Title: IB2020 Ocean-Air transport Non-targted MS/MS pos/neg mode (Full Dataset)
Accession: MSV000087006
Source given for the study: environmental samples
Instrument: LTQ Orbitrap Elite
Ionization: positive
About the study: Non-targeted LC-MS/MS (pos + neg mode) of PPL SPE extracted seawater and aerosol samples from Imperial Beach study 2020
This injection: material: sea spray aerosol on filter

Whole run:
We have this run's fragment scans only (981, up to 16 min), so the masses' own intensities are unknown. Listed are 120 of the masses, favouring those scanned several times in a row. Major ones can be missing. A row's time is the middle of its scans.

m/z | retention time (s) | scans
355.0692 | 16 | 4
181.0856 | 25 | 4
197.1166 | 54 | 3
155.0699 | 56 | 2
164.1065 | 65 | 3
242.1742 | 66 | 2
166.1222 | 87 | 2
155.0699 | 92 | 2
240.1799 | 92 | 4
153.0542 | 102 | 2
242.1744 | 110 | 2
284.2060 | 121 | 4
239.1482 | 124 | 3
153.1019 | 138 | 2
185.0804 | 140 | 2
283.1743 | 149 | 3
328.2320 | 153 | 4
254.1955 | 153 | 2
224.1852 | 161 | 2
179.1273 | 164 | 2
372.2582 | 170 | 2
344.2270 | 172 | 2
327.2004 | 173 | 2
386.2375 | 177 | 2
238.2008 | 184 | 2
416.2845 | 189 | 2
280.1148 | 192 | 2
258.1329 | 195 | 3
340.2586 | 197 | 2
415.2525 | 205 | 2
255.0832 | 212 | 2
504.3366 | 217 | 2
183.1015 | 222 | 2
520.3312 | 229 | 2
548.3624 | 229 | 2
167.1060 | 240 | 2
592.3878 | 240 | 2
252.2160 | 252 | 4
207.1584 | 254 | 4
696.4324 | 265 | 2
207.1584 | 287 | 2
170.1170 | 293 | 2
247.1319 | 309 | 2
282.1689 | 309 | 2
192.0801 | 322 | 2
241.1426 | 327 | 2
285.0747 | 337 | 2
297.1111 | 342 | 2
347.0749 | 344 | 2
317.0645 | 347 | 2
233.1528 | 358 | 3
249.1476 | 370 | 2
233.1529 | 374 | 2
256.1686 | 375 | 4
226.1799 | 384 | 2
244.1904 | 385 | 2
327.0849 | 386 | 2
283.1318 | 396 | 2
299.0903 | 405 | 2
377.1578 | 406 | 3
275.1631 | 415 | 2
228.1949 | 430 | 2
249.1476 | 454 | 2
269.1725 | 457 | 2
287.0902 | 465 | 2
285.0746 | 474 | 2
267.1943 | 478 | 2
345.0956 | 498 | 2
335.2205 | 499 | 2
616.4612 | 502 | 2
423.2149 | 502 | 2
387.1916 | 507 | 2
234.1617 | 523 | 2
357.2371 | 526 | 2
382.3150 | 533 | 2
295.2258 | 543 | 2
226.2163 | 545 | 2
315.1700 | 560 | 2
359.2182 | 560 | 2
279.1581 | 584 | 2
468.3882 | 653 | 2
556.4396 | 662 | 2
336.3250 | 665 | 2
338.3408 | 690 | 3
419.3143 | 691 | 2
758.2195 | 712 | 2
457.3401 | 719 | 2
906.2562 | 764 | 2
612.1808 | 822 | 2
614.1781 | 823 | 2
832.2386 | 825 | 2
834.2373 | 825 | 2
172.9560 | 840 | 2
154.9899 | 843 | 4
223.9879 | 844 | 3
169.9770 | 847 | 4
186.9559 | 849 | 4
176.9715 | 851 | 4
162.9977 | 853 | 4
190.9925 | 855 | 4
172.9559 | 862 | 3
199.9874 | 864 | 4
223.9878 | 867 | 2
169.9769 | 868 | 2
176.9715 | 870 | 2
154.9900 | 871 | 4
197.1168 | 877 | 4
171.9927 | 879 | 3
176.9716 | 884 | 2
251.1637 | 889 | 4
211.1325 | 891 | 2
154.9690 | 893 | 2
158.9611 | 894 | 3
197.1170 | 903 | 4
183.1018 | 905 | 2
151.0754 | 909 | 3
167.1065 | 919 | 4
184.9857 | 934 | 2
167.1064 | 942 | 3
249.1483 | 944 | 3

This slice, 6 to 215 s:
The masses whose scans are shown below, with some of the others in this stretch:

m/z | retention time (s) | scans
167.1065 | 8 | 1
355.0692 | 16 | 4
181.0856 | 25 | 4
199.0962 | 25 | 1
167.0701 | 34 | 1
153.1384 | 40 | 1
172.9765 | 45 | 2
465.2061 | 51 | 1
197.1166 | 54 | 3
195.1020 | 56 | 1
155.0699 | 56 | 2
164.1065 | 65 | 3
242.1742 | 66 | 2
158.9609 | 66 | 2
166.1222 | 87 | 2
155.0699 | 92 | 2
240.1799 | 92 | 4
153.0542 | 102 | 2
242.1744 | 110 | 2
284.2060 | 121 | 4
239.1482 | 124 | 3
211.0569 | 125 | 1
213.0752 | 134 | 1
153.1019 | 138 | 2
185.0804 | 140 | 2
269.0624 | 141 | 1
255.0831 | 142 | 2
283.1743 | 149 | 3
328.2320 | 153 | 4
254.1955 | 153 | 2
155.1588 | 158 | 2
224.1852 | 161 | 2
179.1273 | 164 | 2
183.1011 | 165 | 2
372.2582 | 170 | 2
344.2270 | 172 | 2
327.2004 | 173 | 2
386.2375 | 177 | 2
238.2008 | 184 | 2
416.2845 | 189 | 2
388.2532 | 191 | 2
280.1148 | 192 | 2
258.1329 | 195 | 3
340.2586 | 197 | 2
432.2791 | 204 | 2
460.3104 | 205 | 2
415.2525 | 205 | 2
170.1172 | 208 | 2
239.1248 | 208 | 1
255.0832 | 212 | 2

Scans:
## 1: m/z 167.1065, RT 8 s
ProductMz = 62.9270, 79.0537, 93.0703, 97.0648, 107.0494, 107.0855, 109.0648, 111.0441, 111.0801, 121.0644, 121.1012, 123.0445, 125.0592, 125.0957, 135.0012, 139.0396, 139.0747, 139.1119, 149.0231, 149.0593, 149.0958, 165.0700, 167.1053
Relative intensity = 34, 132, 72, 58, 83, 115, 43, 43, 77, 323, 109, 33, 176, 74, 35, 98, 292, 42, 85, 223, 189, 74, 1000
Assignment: Losses from the precursor: H2O to 149.0958, C2H4 to 139.0747, C3H6 to 125.0592, C2H6O to 121.0644. Likely formula C10H14O2 ([M+H]+, ion C10H15O2+). Confidence 0.83.

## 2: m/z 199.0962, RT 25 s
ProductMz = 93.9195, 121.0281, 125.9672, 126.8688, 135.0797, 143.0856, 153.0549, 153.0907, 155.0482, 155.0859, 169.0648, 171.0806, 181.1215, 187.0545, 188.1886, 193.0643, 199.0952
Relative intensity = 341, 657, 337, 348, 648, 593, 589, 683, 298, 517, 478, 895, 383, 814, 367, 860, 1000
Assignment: Losses from the precursor: CH2O2 to 153.0907, C2H6O to 153.0549, CH2O2 + H2O to 135.0797. Tentative composition C10H15O4+. This ion alone may not settle the call.

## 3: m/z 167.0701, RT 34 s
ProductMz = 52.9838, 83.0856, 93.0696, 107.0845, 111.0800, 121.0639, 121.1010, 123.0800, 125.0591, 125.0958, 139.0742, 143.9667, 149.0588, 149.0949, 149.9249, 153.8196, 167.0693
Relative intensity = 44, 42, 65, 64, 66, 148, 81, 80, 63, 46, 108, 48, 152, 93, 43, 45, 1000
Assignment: Losses from the precursor: H2O to 149.0588, CO to 139.0742, CO2 to 123.0800, CH2O2 to 121.0639. Likely formula C9H10O3 ([M+H]+, ion C9H11O3+). Confidence 0.77.
Ranked candidates for C9H10O3 [M+H]+: 3-(4-hydroxyphenyl)propionic acid, O=C(O)CCc1ccc(O)cc1, p=0.16; 2-(4-hydroxyphenyl)propionic acid, CC(C(=O)O)c1ccc(O)cc1, p=0.05; Paeonol, COc1ccc(C(C)=O)c(O)c1, p=0.03; none of these, p=0.76

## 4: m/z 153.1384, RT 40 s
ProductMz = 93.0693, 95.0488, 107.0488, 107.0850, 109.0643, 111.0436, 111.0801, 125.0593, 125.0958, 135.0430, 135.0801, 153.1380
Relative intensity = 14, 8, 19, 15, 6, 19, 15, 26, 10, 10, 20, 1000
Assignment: Tentative composition C9H17N2+. This spectrum alone may not be enough to confirm it.

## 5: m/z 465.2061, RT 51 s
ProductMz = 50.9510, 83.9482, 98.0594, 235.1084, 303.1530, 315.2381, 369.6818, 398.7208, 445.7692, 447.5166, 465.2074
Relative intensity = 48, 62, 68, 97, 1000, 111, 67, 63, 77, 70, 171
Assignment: Losses from the precursor: C6H10O5 to 303.1530. Fragments with one fitting formula: 98.0594 C5H8NO+.

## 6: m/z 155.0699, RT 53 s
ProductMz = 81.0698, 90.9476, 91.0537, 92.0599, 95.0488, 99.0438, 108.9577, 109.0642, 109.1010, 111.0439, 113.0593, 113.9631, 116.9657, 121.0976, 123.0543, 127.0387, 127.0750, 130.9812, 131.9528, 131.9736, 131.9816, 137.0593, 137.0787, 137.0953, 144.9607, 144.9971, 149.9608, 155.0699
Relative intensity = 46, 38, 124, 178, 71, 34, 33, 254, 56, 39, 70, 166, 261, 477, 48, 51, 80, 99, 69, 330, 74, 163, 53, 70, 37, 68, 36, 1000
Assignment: Losses from the precursor: H2O to 137.0593, CO to 127.0750, CH2O2 to 109.0642, CH2O2 + H2O to 91.0537. Likely formula C8H10O3 ([M+H]+, ion C8H11O3+).

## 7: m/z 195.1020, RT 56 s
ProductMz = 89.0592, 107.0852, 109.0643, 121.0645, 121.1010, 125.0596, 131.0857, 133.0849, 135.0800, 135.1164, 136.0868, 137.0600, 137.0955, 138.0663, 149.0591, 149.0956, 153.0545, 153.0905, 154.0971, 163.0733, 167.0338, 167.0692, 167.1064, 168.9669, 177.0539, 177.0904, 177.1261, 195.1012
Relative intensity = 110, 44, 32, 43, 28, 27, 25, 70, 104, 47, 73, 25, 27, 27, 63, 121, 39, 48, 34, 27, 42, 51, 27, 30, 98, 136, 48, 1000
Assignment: Losses from the precursor: H2O to 177.0904, C2H2O to 153.0905, CH2O2 to 149.0956, C2H4O2 to 135.0800. Fragments with one fitting formula: 153.0905 C9H13O2+, 149.0956 C10H13O+, 136.0868 C7H10N3+, 135.0800 C9H11O+, 89.0592 C4H9O2+. Possible markers: 89.0592 (polyethylene glycol unit).

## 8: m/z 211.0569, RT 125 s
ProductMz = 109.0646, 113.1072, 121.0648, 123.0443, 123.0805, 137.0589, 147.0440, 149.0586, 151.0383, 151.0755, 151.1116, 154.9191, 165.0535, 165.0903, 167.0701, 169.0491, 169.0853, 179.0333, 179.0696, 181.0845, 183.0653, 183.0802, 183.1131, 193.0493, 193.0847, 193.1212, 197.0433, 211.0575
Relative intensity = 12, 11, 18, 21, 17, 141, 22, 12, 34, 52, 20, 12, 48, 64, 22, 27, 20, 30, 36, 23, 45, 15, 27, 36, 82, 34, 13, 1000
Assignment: Fragments with one fitting formula: 169.0491 C8H9O4+, 109.0646 C7H9O+.

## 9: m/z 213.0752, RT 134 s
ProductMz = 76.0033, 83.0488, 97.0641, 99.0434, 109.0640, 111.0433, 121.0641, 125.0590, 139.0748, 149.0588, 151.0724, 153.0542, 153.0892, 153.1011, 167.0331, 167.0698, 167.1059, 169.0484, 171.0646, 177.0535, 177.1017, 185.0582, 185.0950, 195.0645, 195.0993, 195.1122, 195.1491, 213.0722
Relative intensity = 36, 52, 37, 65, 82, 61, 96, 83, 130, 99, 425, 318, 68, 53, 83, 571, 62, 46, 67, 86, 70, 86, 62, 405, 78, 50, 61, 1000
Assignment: Losses from the precursor: H2O to 195.0645, CH2O2 to 167.0698, C2H4O2 to 153.0542, C2H2O3 to 139.0748. Fragments with one fitting formula: 167.0698 C9H11O3+, 153.0542 C8H9O3+, 139.0748 C8H11O2+, 125.0590 C7H9O2+, 121.0641 C8H9O+.

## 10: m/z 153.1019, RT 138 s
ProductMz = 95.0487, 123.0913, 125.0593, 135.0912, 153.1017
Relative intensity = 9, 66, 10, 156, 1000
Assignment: Losses from the precursor: H2O to 135.0912, CH2O to 123.0913. Likely formula C8H12N2O ([M+H]+, ion C8H13N2O+). Confidence 0.89.
Ranked candidates for C8H12N2O [M+H]+: CCc1nc(CO)cnc1C (in silico), p=0.07; CCc1cnc(CCO)cn1 (in silico), p=0.03; CCc1cncc(CCO)n1 (in silico), p=0.03; none of these, p=0.87

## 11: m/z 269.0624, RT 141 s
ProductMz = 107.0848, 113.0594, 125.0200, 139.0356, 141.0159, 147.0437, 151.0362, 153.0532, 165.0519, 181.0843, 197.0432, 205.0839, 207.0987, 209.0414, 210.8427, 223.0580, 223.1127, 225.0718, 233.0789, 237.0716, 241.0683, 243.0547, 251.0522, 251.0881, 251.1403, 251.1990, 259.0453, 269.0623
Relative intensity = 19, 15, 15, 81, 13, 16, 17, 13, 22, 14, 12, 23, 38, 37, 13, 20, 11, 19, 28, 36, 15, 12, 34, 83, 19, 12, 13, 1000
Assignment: Losses from the precursor: H2O to 251.0522, CO2 to 225.0718, CH2O2 to 223.0580, C2H4O2 to 209.0414. Likely formula C10H14O7 ([M+Na]+, ion C10H14NaO7+). Confidence 0.79.

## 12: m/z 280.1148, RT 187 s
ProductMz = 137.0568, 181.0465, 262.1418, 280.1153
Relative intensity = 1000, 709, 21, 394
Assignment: Likely formula C12H19NO5 ([M+Na]+, ion C12H19NNaO5+). Confidence 0.76. Class: Carboxylic acids and derivatives.

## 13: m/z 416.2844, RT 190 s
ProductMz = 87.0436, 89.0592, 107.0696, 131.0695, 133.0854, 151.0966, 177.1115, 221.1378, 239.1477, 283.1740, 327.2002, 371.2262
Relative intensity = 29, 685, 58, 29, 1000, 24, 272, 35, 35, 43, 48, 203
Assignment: Losses from the precursor: C2H7N to 371.2262. Likely formula C18H38O9 ([M+NH4]+, ion C18H42NO9+). Confidence 0.84.
Ranked candidates for C18H38O9 [M+NH4]+: 3,6,9,12,15,18,21,24-octaoxahexacosan-1-ol, CCOCCOCCOCCOCCOCCOCCOCCOCCO, p=0.41; none of these, p=0.59

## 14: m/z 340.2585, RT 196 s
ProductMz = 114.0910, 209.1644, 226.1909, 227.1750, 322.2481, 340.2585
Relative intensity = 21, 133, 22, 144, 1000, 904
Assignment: Losses from the precursor: H2O to 322.2481. [M+H]+ of C18H33N3O3, probably O=C1CCCCCNC(=O)CCCCCNC(=O)CCCCCN1. Confidence 0.75.
Ranked candidates for C18H33N3O3 [M+H]+: O=C1CCCCCNC(=O)CCCCCNC(=O)CCCCCN1, p=0.75; none of these, p=0.25

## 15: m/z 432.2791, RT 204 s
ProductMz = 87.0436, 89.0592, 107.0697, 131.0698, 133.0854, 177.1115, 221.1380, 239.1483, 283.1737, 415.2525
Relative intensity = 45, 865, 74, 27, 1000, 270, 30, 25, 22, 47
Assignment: [M+NH4]+ of C18H38O10, probably Nonaethylene glycol, OCCOCCOCCOCCOCCOCCOCCOCCOCCO. Confidence 0.88.
Ranked candidates for C18H38O10 [M+NH4]+: Nonaethylene glycol, OCCOCCOCCOCCOCCOCCOCCOCCOCCO, p=0.88; none of these, p=0.12

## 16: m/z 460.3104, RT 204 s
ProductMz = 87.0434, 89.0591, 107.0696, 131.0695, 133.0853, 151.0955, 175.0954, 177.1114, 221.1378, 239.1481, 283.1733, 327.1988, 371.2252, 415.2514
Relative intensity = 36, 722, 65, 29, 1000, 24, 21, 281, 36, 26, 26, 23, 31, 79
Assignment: Tentatively PEG-10EO, CCOCCOCCOCCOCCOCCOCCOCCOCCOCCO (C20H42O10, [M+NH4]+). Confidence 0.54.
Ranked candidates for C20H42O10 [M+NH4]+: PEG-10EO, CCOCCOCCOCCOCCOCCOCCOCCOCCOCCO, p=0.54; none of these, p=0.46

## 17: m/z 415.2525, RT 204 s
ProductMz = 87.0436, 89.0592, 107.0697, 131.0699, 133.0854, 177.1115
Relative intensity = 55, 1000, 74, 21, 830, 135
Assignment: Elutes with scan 15, and the two masses fit one molecule, C18H38O10, as [M+NH4]+ there and [M+H]+ here. Tentatively Nonaethylene glycol, OCCOCCOCCOCCOCCOCCOCCOCCOCCO (C18H38O10, [M+H]+). Confidence 0.59.
Ranked candidates for C18H38O10 [M+H]+: Nonaethylene glycol, OCCOCCOCCOCCOCCOCCOCCOCCOCCO, p=0.59; none of these, p=0.41

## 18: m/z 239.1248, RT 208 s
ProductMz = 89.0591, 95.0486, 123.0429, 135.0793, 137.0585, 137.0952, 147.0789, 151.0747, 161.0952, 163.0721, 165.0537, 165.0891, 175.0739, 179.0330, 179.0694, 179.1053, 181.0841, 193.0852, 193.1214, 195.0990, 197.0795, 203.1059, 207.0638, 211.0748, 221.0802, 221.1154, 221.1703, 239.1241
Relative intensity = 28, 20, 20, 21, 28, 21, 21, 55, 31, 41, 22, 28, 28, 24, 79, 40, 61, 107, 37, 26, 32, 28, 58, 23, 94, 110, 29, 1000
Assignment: Losses from the precursor: H2O to 221.1154. Tentative composition C11H20NaO4+. This spectrum alone may not be enough to confirm it.

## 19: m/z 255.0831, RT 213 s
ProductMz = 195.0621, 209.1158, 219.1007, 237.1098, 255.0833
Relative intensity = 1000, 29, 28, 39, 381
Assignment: Likely formula C10H16O6 ([M+Na]+, ion C10H16NaO6+). Confidence 0.98.
Ranked candidates for C10H16O6 [M+Na]+: 4-acetyloxyoctanedioic acid, CC(=O)OC(CCCC(=O)O)CCC(=O)O, p=0.09; 3-(2-acetyloxypropan-2-yl)pentanedioic acid, CC(=O)OC(C)(C)C(CC(=O)O)CC(=O)O, p=0.04; none of these, p=0.87

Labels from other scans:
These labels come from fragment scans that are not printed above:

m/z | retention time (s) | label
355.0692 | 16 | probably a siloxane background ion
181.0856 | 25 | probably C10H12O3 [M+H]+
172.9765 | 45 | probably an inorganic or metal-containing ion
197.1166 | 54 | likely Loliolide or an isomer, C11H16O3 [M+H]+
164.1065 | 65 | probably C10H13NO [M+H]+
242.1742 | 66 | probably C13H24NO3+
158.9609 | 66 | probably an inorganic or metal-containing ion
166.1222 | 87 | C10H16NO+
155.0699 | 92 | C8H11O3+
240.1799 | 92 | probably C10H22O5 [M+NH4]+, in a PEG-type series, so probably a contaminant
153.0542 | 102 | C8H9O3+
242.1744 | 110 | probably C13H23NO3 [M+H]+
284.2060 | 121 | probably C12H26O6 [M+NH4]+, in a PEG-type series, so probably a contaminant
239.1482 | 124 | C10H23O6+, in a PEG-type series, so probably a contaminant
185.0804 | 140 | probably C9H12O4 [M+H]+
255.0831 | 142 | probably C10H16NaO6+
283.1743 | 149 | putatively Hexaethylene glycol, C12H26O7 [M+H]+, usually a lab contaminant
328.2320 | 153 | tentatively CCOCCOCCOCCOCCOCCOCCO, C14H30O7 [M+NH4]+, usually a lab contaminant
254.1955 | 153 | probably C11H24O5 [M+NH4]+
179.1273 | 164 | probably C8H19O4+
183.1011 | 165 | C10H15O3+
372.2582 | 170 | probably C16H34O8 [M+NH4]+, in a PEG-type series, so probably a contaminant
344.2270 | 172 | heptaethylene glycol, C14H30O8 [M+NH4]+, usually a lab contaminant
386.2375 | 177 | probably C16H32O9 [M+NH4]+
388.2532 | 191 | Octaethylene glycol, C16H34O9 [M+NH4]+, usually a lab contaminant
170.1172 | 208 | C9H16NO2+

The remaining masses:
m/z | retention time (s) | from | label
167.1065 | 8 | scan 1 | probably C10H14O2 [M+H]+
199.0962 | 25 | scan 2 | tentatively C10H15O4+
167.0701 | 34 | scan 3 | probably C9H10O3 [M+H]+
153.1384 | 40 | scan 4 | tentatively C9H17N2+
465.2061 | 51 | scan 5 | unlabelled
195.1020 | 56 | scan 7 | unlabelled
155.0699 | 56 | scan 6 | probably C8H10O3 [M+H]+
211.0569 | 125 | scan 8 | unlabelled
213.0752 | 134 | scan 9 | unlabelled
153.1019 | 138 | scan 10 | probably C8H12N2O [M+H]+
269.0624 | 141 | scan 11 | probably C10H14O7 [M+Na]+
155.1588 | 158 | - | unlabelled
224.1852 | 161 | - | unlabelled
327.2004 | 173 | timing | probably [M+H]+ of the molecule that gives 344.2270 (heptaethylene glycol), usually a lab contaminant
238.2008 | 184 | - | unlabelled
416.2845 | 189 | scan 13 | probably C18H38O9 [M+NH4]+, in a PEG-type series, so probably a contaminant
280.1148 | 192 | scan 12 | probably C12H19NO5 [M+Na]+
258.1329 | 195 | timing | probably [M+H]+ of the molecule that gives 280.1148 (C12H19NO5)
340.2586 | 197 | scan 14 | likely O=C1CCCCCNC(=O)CCCCCNC(=O)CCCCCN1, C18H33N3O3 [M+H]+, usually a lab contaminant
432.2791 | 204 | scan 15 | likely Nonaethylene glycol, C18H38O10 [M+NH4]+, usually a lab contaminant
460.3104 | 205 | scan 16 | tentatively PEG-10EO, C20H42O10 [M+NH4]+, usually a lab contaminant
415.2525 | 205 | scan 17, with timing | probably [M+H]+ of the molecule that gives 432.2791 (likely Nonaethylene glycol), usually a lab contaminant
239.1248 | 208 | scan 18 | tentatively C11H20NaO4+
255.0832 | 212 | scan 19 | probably C10H16O6 [M+Na]+

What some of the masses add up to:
- At 172 s, 2 masses probably come from one molecule, heptaethylene glycol (C14H30O8), usually a lab contaminant: 344.2270 [M+NH4]+ and 327.2004 [M+H]+.
- At 192 s, 2 masses probably come from one molecule, C12H19NO5: 280.1148 [M+Na]+ and 258.1329 [M+H]+.
- At 204 s, 2 masses probably come from one molecule, likely Nonaethylene glycol (C18H38O10), usually a lab contaminant: 432.2791 [M+NH4]+ and 415.2525 [M+H]+.